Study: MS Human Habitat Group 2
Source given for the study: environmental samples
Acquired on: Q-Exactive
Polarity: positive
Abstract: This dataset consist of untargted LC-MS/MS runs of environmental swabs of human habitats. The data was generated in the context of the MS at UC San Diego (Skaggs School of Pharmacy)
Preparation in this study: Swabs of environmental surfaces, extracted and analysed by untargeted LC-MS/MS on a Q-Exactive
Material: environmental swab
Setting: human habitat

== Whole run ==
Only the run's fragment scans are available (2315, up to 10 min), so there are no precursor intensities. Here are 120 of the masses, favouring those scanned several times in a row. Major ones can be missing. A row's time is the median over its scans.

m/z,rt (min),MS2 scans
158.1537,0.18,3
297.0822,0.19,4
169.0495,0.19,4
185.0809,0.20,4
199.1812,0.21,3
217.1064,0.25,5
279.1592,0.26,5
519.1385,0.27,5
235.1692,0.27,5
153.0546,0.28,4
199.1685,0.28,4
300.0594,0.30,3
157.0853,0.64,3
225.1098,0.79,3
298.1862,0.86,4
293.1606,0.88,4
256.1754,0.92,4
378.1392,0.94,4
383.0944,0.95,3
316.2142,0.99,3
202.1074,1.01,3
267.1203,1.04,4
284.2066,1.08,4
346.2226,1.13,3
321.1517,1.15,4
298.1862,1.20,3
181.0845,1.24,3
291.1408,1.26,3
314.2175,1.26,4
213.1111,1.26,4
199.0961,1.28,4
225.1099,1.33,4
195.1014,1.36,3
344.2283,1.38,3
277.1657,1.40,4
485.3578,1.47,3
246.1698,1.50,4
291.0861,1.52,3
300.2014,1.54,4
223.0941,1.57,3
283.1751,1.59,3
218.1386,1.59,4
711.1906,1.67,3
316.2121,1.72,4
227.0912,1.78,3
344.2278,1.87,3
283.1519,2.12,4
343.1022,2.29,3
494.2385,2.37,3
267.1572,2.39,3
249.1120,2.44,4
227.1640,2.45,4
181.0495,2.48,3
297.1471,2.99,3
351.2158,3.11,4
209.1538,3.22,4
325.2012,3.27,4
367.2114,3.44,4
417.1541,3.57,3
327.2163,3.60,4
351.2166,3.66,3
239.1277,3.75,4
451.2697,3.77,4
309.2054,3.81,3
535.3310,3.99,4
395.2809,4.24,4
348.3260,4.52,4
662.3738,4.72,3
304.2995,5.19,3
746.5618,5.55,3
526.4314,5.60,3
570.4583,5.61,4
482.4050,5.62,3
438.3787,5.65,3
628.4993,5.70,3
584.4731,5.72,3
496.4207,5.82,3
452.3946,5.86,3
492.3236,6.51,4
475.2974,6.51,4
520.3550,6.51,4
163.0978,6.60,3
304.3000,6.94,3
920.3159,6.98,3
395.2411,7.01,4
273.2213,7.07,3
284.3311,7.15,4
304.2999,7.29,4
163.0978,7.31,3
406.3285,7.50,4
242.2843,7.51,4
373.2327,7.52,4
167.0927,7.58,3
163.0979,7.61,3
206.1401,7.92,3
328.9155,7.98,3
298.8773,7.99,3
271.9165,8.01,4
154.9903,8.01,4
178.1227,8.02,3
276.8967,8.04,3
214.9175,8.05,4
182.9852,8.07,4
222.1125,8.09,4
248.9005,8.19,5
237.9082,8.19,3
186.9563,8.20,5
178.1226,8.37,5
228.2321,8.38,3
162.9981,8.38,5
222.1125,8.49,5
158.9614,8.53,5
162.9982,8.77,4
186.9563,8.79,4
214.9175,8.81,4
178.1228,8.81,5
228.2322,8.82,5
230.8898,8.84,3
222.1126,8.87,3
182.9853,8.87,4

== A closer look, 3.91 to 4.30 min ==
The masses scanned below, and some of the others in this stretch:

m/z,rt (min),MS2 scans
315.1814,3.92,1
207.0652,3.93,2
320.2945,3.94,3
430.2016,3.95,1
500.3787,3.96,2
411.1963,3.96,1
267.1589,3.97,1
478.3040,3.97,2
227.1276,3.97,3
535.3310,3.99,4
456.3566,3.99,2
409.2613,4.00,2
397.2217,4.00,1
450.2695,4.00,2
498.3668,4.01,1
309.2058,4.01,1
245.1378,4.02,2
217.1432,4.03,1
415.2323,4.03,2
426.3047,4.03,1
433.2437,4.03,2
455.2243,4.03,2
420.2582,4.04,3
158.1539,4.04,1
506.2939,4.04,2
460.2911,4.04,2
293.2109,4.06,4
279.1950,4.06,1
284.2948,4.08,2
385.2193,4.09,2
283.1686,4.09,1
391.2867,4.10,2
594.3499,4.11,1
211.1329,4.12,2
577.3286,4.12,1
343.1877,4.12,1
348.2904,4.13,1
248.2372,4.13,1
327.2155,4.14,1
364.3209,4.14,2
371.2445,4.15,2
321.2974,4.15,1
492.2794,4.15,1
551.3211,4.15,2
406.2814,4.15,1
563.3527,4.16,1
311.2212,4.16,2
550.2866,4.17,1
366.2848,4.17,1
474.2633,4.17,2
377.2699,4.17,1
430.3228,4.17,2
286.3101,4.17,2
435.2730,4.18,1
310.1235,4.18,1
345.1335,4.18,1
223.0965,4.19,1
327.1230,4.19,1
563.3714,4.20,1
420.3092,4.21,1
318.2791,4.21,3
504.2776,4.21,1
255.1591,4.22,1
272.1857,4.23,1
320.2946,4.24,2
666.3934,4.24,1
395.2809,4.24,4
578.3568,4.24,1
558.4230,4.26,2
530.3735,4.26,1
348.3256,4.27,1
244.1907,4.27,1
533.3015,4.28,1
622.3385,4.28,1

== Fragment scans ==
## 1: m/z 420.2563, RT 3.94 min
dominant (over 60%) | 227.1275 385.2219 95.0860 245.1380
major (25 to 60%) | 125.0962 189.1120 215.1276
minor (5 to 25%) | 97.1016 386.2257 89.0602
Best ion formula, uncertain: C20H38NO8+.
Assigned peaks:
89.0602 = C4H9O2+
95.0860 = C7H11+
97.1016 = C7H13+
125.0962 = C8H13O+
189.1120 = C9H17O4+
215.1276 = C11H19O4+
227.1275 = C12H19O4+ loss of C8H19NO4
245.1380 = C12H21O5+ loss of C8H17NO3
385.2219 = C20H33O7+ loss of H2O + NH3

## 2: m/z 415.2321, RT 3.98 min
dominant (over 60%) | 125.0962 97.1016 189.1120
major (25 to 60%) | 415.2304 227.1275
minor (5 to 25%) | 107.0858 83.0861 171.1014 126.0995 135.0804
The ion is C21H35O8+.
Assigned peaks:
83.0861 = C6H11+
97.1016 = C7H13+
107.0858 = C8H11+
125.0962 = C8H13O+
135.0804 = C9H11O+
171.1014 = C9H15O3+
189.1120 = C9H17O4+
227.1275 = C12H19O4+ loss of C9H16O4
415.2304 = C21H35O8+ precursor

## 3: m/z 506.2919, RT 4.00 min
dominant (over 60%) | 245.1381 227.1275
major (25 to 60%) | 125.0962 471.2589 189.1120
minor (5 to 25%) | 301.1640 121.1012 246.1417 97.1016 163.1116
Low-mass fragments fit 125.0962 C8H13O+, 121.1012 C9H13+, 97.1016 C7H13+.

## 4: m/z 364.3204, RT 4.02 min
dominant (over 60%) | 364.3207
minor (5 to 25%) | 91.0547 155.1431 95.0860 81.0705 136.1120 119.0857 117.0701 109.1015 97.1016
Best ion formula, uncertain: C23H42NO2+.
Assigned peaks:
81.0705 = C6H9+
91.0547 = C7H7+
95.0860 = C7H11+
97.1016 = C7H13+
109.1015 = C8H13+
117.0701 = C9H9+
119.0857 = C9H11+
136.1120 = C9H14N+
155.1431 = C10H19O+
364.3207 = C23H42NO2+ precursor

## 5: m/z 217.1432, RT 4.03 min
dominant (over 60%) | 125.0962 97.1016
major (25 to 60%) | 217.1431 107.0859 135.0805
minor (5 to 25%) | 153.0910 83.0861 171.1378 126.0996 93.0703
[M+H]+ of C11H20O4; best candidate, uncertain: azelaic acid monoethyl ester, CCOC(=O)CCCCCCCC(=O)O.
Assigned peaks:
83.0861 = C6H11+ loss of C5H10O4
93.0703 = C7H9+
97.1016 = C7H13+ loss of C4H8O4
107.0859 = C8H11+
125.0962 = C8H13O+ loss of C3H8O3
135.0805 = C9H11O+
153.0910 = C9H13O2+
171.1378 = C10H19O2+ loss of CH2O2
217.1431 = C11H21O4+ precursor
Ranked candidates for C11H20O4 [M+H]+:
azelaic acid monoethyl ester, CCOC(=O)CCCCCCCC(=O)O, p=55%
Undecanedioic acid, O=C(O)CCCCCCCCCC(=O)O, p=3%
not listed, p=42%

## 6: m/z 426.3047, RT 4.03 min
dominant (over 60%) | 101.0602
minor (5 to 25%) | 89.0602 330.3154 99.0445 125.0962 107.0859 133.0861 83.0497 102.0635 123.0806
Tentative formulas, best first: C24H44NO3S+, score 0.57. If right, neutral C24H43NO3S, [M+H]+. Under C24H44NO3S+: assigned ions: 330.3154 C23H40N+, 125.0962 C8H13O+, 123.0806 C8H11O+, 107.0859 C8H11+, 101.0602 C5H9O2+, 99.0445 C5H7O2+, 83.0497 C5H7O+.

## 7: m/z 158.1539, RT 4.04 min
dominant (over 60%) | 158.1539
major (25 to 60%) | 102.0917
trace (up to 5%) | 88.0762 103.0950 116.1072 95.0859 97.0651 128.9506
Ion C9H20NO+, likely [M+H]+ of C9H19NO; structure open.
Assigned peaks:
88.0762 = C4H10NO+ loss of C5H10
102.0917 = C5H12NO+ loss of C4H8
158.1539 = C9H20NO+ precursor

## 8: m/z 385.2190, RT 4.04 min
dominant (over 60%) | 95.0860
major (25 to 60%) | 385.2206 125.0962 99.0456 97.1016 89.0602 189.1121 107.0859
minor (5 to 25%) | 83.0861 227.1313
Low-mass fragments fit 125.0962 C8H13O+, 107.0859 C8H11+, 97.1016 C7H13+, 95.0860 C7H11+, 89.0602 C4H9O2+, 83.0861 C6H11+.

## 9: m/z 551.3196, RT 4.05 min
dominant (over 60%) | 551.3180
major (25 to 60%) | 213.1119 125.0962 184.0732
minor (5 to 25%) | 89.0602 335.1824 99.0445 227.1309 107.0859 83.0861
Low-mass fragments fit 125.0962 C8H13O+, 107.0859 C8H11+, 99.0445 C5H7O2+, 89.0602 C4H9O2+, 83.0861 C6H11+.

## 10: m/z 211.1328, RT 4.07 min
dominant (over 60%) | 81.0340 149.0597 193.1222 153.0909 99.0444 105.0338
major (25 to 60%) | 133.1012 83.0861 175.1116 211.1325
Ion C12H19O3+, likely [M+H]+ of C12H18O3; structure open.
Assigned peaks:
81.0340 = C5H5O+ loss of C7H14O2
83.0861 = C6H11+ loss of C6H8O3
99.0444 = C5H7O2+ loss of C7H12O
105.0338 = C7H5O+
149.0597 = C9H9O2+
153.0909 = C9H13O2+ loss of C3H6O
175.1116 = C12H15O+ loss of 2 H2O
193.1222 = C12H17O2+ loss of H2O
211.1325 = C12H19O3+ precursor

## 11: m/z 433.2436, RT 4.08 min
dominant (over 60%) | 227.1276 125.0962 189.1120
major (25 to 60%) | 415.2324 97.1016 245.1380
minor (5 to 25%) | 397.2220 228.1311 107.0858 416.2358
Reads as magnesium adduct ion (MgC18H39N3O5S+).

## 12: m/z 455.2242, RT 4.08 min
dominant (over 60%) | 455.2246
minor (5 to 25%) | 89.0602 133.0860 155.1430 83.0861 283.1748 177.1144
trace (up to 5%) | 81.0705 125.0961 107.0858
Best ion formula, uncertain: C21H36NaO9+.
Assigned peaks:
81.0705 = C6H9+
83.0861 = C6H11+
89.0602 = C4H9O2+
107.0858 = C8H11+
125.0961 = C8H13O+
155.1430 = C10H19O+
283.1748 = C12H27O7+ loss of C9H9NaO2
455.2246 = C21H36NaO9+ precursor

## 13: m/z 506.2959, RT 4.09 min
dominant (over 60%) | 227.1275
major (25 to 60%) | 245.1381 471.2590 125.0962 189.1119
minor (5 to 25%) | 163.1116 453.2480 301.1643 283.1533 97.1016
Best ion formula, uncertain: C24H44NO10+.
Assigned peaks:
97.1016 = C7H13+
125.0962 = C8H13O+
163.1116 = C11H15O+
189.1119 = C9H17O4+
227.1275 = C12H19O4+
245.1381 = C12H21O5+
283.1533 = C15H23O5+
301.1643 = C15H25O6+
453.2480 = C24H37O8+ loss of 2 H2O + NH3
471.2590 = C24H39O9+ loss of H2O + NH3

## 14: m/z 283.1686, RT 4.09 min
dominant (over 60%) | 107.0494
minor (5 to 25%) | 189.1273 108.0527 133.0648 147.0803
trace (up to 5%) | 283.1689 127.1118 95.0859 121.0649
The ion is C19H23O2+.
Assigned peaks:
107.0494 = C7H7O+ loss of C12H16O
133.0648 = C9H9O+ loss of C10H14O
147.0803 = C10H11O+ loss of C9H12O
189.1273 = C13H17O+ loss of C6H6O
283.1689 = C19H23O2+ precursor

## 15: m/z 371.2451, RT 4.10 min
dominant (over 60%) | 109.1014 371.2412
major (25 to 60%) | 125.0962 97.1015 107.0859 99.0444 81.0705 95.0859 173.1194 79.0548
Low-mass fragments fit 125.0962 C8H13O+, 109.1014 C8H13+, 107.0859 C8H11+, 99.0444 C5H7O2+, 97.1015 C7H13+, 95.0859 C7H11+, 81.0705 C6H9+, 79.0548 C6H7+. Tentative formulas, best first: C19H36N2O3P+, score 0.10.

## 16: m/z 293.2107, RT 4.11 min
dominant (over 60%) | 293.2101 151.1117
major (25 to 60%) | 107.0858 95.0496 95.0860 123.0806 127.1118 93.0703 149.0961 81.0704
The ion is C18H29O3+.
Assigned peaks:
81.0704 = C6H9+
93.0703 = C7H9+
95.0496 = C6H7O+ loss of C12H22O2
95.0860 = C7H11+ loss of C11H18O3
107.0858 = C8H11+ loss of C10H18O3
123.0806 = C8H11O+ loss of C10H18O2
127.1118 = C8H15O+ loss of C10H14O2
149.0961 = C10H13O+ loss of C8H16O2
151.1117 = C10H15O+ loss of C8H14O2
293.2101 = C18H29O3+ precursor

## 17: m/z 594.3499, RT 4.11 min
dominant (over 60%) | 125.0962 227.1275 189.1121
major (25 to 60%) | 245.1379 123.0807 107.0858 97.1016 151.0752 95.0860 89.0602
Low-mass fragments fit 125.0962 C8H13O+, 123.0807 C8H11O+, 107.0858 C8H11+, 97.1016 C7H13+, 95.0860 C7H11+, 89.0602 C4H9O2+. Tentative formulas, best first: C28H52NO12+, score 0.33.

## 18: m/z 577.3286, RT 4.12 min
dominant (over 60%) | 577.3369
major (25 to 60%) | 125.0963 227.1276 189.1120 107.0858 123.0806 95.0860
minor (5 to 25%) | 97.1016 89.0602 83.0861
Low-mass fragments fit 125.0963 C8H13O+, 123.0806 C8H11O+, 107.0858 C8H11+, 97.1016 C7H13+, 95.0860 C7H11+, 89.0602 C4H9O2+, 83.0861 C6H11+.

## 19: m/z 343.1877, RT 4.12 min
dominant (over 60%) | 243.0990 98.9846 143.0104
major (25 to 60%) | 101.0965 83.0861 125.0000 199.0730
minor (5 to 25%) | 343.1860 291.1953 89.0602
[M+H]+ of C14H31O7P; best candidate, uncertain: bis(2-butoxyethyl) 2-hydroxyethyl phosphate, CCCCOCCOP(=O)(OCCO)OCCOCCCC. Class: Organic phosphoric acids and derivatives.
Assigned peaks:
83.0861 = C6H11+
89.0602 = C4H9O2+
98.9846 = H4O4P+
101.0965 = C6H13O+
125.0000 = C2H6O4P+
143.0104 = C2H8O5P+
199.0730 = C6H16O5P+ loss of C8H16O2
243.0990 = C8H20O6P+ loss of C6H12O
343.1860 = C14H32O7P+ precursor
Ranked candidates for C14H31O7P [M+H]+:
bis(2-butoxyethyl) 2-hydroxyethyl phosphate, CCCCOCCOP(=O)(OCCO)OCCOCCCC, p=60%
CCCCOCCOCCOP(=O)(O)OCCOCCCC (in silico), p=5%
not listed, p=35%

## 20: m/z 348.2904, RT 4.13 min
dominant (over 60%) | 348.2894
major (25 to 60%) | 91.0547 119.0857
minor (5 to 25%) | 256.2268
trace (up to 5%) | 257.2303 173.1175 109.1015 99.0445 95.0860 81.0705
Ion C22H38NO2+, likely [M]+ of C22H38NO2; structure open.
Assigned peaks:
81.0705 = C6H9+
91.0547 = C7H7+
95.0860 = C7H11+
99.0445 = C5H7O2+
109.1015 = C8H13+
119.0857 = C9H11+
256.2268 = C15H30NO2+ loss of C7H8
348.2894 = C22H38NO2+ precursor
Ranked candidates for C22H38NO2 [M]+:
C[N+](C)(CCCCCCCCCCCCC(=O)O)Cc1ccccc1 (in silico), p=19%
not listed, p=81%

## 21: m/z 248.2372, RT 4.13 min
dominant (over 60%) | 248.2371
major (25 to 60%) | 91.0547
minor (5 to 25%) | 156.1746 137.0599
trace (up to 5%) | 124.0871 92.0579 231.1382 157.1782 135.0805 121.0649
Ion C17H30N+, likely [M]+ of C17H30N; structure open. Class: Benzene and substituted derivatives.
Assigned peaks:
91.0547 = C7H7+ loss of C10H23N
156.1746 = C10H22N+ loss of C7H8
248.2371 = C17H30N+ precursor
Ranked candidates for C17H30N [M]+:
Benzyl-dimethyl-octylammonium, CCCCCCCC[N+](C)(C)Cc1ccccc1, p=20%
not listed, p=80%

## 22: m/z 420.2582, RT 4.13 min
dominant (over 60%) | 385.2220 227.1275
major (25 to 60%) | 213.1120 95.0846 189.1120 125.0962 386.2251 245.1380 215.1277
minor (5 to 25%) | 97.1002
Best ion formula, uncertain: C20H38NO8+.
Assigned peaks:
125.0962 = C8H13O+
189.1120 = C9H17O4+
213.1120 = C11H17O4+
215.1277 = C11H19O4+
227.1275 = C12H19O4+ loss of C8H19NO4
245.1380 = C12H21O5+ loss of C8H17NO3
385.2220 = C20H33O7+ loss of H2O + NH3

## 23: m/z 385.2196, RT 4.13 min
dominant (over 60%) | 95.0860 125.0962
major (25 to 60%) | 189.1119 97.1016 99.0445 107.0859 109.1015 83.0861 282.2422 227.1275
Best ion formula, uncertain: C20H33O7+. This ion alone may not settle the call.
Assigned peaks:
83.0861 = C6H11+
95.0860 = C7H11+
97.1016 = C7H13+
99.0445 = C5H7O2+
107.0859 = C8H11+
109.1015 = C8H13+
125.0962 = C8H13O+
189.1119 = C9H17O4+ loss of C11H16O3
227.1275 = C12H19O4+ loss of C8H14O3

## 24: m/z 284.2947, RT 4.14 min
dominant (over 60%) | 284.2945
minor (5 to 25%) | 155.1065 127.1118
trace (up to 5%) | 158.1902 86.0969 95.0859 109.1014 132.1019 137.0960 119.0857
Best ion formula, uncertain: C18H38NO+.
Assigned peaks:
86.0969 = C5H12N+ loss of C13H26O
95.0859 = C7H11+
109.1014 = C8H13+
127.1118 = C8H15O+ loss of C10H23N
158.1902 = C10H24N+ loss of C8H14O
284.2945 = C18H38NO+ precursor

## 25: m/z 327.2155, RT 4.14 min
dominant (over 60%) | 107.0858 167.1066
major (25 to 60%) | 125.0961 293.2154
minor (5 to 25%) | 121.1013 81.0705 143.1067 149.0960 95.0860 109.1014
Ion C18H31O5+, likely [M+H]+ of C18H30O5; structure open.
Assigned peaks:
81.0705 = C6H9+
95.0860 = C7H11+
107.0858 = C8H11+
109.1014 = C8H13+
121.1013 = C9H13+
125.0961 = C8H13O+
143.1067 = C8H15O2+ loss of C10H16O3
149.0960 = C10H13O+ loss of C8H18O4
167.1066 = C10H15O2+ loss of C8H16O3

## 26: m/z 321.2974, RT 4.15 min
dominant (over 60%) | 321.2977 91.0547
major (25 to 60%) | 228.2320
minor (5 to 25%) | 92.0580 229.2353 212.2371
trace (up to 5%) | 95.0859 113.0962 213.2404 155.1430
Low-mass fragments fit 113.0962 C7H13O+, 95.0859 C7H11+, 91.0547 C7H7+.

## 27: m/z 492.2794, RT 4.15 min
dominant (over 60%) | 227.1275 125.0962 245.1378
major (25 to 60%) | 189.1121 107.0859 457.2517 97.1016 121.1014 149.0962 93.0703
Tentative formulas, best first: C23H42NO10+, score 0.81. If right, neutral C23H38O10, [M+NH4]+. Under C23H42NO10+: fragment formulas: 245.1378 C12H21O5+, 227.1275 C12H19O4+, 189.1121 C9H17O4+, 149.0962 C10H13O+, 125.0962 C8H13O+, 121.1014 C9H13+, 107.0859 C8H11+, 97.1016 C7H13+, 93.0703 C7H9+.

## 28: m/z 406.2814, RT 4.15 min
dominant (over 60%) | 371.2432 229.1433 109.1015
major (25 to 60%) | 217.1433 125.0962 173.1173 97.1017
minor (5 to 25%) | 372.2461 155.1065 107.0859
Low-mass fragments fit 125.0962 C8H13O+, 109.1015 C8H13+, 107.0859 C8H11+, 97.1017 C7H13+. Tentative formulas, best first: C20H40NO7+, score 0.35.

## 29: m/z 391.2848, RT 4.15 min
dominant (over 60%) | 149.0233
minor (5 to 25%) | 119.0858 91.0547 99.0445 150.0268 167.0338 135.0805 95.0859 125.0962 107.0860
Ion C24H39O4+, likely [M+H]+ of C24H38O4; structure open.
Assigned peaks:
91.0547 = C7H7+
95.0859 = C7H11+
99.0445 = C5H7O2+
107.0860 = C8H11+
119.0858 = C9H11+
125.0962 = C8H13O+
135.0805 = C9H11O+
149.0233 = C8H5O3+
167.0338 = C8H7O4+
Ranked candidates for C24H38O4 [M+H]+:
CC(=O)OCC=C(C)CCC=C(C)CCC=C(CCC=C(C)C)COC(C)=O, p=5%
bis[(2E)-3,7-dimethylocta-2,6-dienyl] butanedioate, CC(C)=CCCC(C)=CCOC(=O)CCC(=O)OCC=C(C)CCC=C(C)C, p=4%
Dioctyl Phthalate, CCCCCCCCOC(=O)c1ccccc1C(=O)OCCCCCCCC, p=4%
not listed, p=87%

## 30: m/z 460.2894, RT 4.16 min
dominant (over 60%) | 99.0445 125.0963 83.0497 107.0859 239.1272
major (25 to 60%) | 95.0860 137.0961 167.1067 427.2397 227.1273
The ion is C23H42NO8+.
Assigned peaks:
83.0497 = C5H7O+
95.0860 = C7H11+
99.0445 = C5H7O2+
107.0859 = C8H11+
125.0963 = C8H13O+
137.0961 = C9H13O+
167.1067 = C10H15O2+
227.1273 = C12H19O4+
239.1272 = C13H19O4+

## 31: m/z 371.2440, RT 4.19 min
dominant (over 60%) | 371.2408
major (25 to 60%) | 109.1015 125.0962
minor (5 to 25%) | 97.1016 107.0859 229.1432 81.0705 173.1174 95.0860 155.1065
Low-mass fragments fit 125.0962 C8H13O+, 109.1015 C8H13+, 107.0859 C8H11+, 97.1016 C7H13+, 95.0860 C7H11+, 81.0705 C6H9+. Tentative formulas, best first: C20H35O6+, score 0.50; C21H31N4O2+, score 0.09. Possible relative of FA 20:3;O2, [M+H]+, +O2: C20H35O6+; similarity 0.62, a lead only.

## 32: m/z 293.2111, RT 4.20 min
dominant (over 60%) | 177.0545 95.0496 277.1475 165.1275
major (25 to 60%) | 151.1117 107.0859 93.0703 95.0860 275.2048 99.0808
Low-mass fragments fit 107.0859 C8H11+, 99.0808 C6H11O+, 95.0860 C7H11+, 95.0496 C6H7O+, 93.0703 C7H9+.

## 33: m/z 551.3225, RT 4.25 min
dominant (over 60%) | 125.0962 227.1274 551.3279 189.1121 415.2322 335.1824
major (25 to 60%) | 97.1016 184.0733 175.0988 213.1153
Low-mass fragments fit 125.0962 C8H13O+, 97.1016 C7H13+.

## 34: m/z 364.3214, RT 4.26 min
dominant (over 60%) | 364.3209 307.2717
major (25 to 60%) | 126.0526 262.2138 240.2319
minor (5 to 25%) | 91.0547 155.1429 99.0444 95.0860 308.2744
Best ion formula, uncertain: C23H42NO2+. The call may need more than this one scan.

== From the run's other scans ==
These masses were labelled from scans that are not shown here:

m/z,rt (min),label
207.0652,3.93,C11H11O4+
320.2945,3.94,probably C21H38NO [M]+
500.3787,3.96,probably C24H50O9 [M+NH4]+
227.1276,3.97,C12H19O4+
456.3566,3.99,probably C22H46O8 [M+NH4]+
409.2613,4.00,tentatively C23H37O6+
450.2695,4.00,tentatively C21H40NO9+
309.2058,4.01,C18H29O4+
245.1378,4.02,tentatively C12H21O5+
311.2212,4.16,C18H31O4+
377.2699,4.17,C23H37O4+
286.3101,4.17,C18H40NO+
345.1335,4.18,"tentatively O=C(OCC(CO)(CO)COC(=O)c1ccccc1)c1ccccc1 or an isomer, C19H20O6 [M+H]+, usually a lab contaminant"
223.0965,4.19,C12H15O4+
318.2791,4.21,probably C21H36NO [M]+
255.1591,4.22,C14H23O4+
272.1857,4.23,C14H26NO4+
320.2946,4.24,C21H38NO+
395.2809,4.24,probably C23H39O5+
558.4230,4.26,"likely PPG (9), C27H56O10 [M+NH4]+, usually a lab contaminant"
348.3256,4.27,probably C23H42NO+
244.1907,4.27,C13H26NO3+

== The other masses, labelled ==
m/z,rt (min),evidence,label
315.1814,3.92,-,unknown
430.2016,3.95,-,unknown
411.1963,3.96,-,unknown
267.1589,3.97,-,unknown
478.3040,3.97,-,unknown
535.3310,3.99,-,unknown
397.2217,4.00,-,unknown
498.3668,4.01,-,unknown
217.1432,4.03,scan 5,"tentatively azelaic acid monoethyl ester, C11H20O4 [M+H]+"
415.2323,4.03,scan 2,C21H35O8+
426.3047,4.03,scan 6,unknown
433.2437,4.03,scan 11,probably a magnesium adduct ion
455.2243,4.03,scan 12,tentatively C21H36NaO9+
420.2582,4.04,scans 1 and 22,tentatively C20H38NO8+
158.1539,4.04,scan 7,probably C9H19NO [M+H]+
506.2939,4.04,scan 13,tentatively C24H44NO10+
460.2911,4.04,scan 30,C23H42NO8+
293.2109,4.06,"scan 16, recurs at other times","C18H29O3+ (perhaps background, or a peak's tail)"
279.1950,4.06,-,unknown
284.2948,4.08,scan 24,tentatively C18H38NO+
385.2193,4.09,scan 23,tentatively C20H33O7+
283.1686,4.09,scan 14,C19H23O2+
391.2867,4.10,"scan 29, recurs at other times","probably C24H38O4 [M+H]+ (perhaps background, or a peak's tail)"
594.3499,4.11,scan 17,unknown
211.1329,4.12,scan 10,probably C12H18O3 [M+H]+
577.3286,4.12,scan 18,unknown
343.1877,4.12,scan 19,"tentatively bis(2-butoxyethyl) 2-hydroxyethyl phosphate, C14H31O7P [M+H]+, usually a lab contaminant"
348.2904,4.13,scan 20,probably C22H38NO2 [M]+
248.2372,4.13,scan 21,probably C17H30N [M]+
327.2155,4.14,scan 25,probably C18H30O5 [M+H]+
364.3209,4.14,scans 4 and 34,tentatively C23H42NO2+
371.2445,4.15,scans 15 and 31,unknown
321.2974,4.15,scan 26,unknown
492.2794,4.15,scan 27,unknown
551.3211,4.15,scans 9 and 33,unknown
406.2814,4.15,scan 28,unknown
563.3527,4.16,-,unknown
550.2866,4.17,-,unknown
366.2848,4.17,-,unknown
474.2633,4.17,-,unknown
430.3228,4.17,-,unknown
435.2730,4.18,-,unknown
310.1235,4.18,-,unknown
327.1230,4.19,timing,"probably [M+H-H2O]+ of the molecule that gives 345.1335 (tentatively O=C(OCC(CO)(CO)COC(=O)c1ccccc1)c1ccccc1 or an isomer), usually a lab contaminant"
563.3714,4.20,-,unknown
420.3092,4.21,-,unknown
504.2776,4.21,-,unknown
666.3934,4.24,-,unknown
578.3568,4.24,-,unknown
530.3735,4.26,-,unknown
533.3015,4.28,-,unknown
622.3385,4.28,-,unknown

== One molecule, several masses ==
- At 4.18 min, 2 masses probably come from one molecule, tentatively O=C(OCC(CO)(CO)COC(=O)c1ccccc1)c1ccccc1 or an isomer (C19H20O6), usually a lab contaminant: 345.1335 [M+H]+ and 327.1230 [M+H-H2O]+.